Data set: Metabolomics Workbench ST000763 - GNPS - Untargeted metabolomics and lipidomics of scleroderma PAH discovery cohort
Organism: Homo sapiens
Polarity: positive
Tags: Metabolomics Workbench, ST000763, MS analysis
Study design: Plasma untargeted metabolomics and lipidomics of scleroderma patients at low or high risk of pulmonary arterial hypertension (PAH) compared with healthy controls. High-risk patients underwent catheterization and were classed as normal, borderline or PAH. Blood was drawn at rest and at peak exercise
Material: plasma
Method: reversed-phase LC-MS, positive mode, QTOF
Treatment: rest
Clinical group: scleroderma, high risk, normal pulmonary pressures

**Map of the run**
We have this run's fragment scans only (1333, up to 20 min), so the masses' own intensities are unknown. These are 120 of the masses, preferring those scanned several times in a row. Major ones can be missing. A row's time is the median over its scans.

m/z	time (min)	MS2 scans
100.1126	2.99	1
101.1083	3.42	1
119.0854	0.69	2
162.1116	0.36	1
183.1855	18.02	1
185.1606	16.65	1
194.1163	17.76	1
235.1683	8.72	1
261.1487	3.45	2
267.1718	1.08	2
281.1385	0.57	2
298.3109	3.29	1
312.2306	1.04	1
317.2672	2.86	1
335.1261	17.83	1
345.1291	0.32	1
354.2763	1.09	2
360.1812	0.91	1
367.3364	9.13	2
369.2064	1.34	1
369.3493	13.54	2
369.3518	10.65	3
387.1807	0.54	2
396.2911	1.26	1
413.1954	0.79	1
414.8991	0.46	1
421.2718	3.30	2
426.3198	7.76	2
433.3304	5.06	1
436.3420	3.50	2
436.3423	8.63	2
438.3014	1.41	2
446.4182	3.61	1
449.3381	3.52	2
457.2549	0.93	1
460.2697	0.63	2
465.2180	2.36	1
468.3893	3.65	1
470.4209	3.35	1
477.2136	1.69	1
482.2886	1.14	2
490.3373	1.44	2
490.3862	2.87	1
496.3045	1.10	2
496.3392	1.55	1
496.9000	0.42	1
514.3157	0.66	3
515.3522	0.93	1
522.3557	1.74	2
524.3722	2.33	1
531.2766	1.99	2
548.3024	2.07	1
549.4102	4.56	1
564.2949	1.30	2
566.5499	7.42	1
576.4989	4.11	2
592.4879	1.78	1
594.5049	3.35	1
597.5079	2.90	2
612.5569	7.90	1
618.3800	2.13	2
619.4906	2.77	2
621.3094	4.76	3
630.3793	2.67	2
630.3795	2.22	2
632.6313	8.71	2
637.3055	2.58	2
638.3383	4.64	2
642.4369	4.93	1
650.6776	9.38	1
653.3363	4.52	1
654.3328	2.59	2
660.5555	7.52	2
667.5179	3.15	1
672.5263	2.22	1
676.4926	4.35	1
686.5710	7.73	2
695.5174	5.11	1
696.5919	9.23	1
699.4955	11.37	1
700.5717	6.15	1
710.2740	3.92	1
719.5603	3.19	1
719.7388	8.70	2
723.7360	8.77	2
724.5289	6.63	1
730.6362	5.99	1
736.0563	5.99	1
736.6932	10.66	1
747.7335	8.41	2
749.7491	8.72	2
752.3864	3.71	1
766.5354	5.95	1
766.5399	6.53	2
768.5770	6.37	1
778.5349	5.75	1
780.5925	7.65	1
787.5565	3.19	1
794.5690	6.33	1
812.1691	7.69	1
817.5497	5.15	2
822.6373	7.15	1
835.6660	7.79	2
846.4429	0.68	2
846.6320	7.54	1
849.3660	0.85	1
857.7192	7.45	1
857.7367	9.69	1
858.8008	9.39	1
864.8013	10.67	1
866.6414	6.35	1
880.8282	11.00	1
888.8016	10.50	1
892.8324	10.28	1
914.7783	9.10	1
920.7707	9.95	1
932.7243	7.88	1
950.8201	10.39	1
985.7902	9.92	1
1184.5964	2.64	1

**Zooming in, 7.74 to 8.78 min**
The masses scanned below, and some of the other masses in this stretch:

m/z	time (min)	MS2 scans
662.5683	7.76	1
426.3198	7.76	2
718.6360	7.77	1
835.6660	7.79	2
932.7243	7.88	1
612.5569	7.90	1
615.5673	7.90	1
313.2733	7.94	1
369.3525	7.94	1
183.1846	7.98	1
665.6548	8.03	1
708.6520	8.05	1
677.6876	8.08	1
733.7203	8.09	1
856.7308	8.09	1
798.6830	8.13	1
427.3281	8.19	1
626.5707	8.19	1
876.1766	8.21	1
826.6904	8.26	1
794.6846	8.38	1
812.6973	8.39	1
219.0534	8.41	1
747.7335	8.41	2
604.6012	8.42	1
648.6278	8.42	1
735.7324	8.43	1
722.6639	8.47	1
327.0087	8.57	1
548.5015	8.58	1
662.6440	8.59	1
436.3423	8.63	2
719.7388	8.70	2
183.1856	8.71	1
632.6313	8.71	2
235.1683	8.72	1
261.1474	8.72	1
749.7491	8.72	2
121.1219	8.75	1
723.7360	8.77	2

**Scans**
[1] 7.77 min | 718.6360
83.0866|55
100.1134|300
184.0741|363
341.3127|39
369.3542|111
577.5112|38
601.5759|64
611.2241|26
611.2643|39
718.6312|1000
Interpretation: Formula candidates: C45H84NO5+ 0.49. Fragments with one fitting formula: 100.1134 C6H14N+, 83.0866 C6H11+.

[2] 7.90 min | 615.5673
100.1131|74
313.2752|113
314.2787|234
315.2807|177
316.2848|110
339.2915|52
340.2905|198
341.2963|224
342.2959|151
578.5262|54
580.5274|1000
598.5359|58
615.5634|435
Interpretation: Formula candidates: C36H75N2O5+ 0.19. Fragments with one fitting formula: 100.1131 C6H14N+.

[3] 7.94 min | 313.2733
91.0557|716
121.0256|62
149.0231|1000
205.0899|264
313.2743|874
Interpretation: The ion is C19H37O3+. This scan alone may not settle the call.

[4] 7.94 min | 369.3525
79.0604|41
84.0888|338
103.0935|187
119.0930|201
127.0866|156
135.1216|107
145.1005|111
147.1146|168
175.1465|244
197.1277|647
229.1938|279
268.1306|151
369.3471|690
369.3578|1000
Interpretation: Best ion formula, uncertain: C27H45+. This scan alone may not settle the call.

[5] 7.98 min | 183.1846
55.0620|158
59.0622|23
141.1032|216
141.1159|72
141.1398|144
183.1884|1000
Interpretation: Not annotated.

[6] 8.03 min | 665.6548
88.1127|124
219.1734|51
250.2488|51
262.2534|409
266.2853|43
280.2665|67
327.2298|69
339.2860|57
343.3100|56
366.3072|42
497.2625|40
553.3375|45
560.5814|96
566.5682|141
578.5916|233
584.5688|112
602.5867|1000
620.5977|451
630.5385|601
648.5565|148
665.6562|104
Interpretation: Reads as inorganic or metal-containing ion.

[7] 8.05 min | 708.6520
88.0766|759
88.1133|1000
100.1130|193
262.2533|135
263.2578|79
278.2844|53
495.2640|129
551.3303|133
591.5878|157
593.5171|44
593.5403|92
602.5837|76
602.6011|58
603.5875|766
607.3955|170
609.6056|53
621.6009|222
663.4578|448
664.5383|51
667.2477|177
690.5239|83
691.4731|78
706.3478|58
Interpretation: Fragments with one fitting formula: 100.1130 C6H14N+, 88.1133 C5H14N+, 88.0766 C4H10NO+.

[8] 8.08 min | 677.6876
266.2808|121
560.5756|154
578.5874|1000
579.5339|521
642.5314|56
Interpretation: Reads as inorganic or metal-containing ion.

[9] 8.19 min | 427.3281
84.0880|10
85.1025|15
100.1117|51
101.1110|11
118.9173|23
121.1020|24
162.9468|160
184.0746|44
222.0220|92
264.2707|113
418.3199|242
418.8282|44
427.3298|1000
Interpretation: Fragments with one fitting formula: 121.1020 C9H13+, 100.1117 C6H14N+.

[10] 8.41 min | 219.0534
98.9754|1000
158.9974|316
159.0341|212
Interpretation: Reads as metal adduct ion.

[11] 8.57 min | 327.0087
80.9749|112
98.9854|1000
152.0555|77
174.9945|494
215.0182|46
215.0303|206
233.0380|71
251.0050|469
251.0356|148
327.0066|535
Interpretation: Best ion formula, uncertain: C9H19Cl3O4P+.

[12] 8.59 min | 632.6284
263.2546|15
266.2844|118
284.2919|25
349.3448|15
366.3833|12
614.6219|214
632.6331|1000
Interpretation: The ion is C42H82NO2+.
Peak formulas, by exact mass:
m/z 632.6331 C42H82NO2+ (precursor)
m/z 614.6219 C42H80NO+
m/z 266.2844 C18H36N+

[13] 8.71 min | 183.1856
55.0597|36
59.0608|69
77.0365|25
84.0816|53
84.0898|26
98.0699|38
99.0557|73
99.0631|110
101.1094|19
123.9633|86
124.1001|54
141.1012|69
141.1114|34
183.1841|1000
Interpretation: Fragments with one fitting formula: 84.0816 C5H10N+, 59.0608 C2H7N2+. Often a marker: 84.0816 (lysine or pipecolate immonium); isomers are possible.

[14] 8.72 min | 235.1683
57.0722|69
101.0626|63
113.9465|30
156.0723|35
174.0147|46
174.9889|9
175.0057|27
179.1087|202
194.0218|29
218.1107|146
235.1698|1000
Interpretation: Best ion formula, uncertain: C15H23O2+. This spectrum alone may not be enough to confirm it.

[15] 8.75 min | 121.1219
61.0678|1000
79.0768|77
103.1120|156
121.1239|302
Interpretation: Best ion formula, uncertain: C6H17O2+. Much of the strong signal is not assigned to this ion.

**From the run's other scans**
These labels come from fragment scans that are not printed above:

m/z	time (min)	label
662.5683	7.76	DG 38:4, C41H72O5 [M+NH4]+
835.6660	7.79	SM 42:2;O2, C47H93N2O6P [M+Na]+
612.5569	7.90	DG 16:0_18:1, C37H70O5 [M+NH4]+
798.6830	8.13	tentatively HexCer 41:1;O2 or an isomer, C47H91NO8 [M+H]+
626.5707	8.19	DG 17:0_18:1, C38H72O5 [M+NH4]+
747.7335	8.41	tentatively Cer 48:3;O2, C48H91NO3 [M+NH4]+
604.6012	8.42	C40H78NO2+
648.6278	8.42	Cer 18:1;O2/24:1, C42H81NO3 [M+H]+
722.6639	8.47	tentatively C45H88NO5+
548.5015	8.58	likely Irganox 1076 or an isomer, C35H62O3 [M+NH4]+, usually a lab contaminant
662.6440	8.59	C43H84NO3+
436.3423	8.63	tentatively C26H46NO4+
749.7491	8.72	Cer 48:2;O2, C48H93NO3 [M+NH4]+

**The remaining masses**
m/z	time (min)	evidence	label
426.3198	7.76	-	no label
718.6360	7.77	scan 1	no label
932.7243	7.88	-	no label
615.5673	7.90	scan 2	no label
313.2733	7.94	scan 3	probably C19H37O3+
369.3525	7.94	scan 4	tentatively C27H45+
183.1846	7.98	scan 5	no label
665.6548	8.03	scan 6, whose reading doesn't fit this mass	no label
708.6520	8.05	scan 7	no label
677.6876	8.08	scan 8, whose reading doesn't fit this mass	no label
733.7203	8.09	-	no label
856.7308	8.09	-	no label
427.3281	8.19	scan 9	no label
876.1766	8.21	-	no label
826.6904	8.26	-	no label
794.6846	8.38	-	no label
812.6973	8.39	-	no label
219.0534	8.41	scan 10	probably a metal adduct ion
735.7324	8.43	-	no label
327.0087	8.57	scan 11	tentatively C9H19Cl3O4P+
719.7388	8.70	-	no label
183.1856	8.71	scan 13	no label
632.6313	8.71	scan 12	C42H82NO2+
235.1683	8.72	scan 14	tentatively C15H23O2+
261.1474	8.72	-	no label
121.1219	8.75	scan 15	tentatively C6H17O2+ (the spectrum may be mixed)
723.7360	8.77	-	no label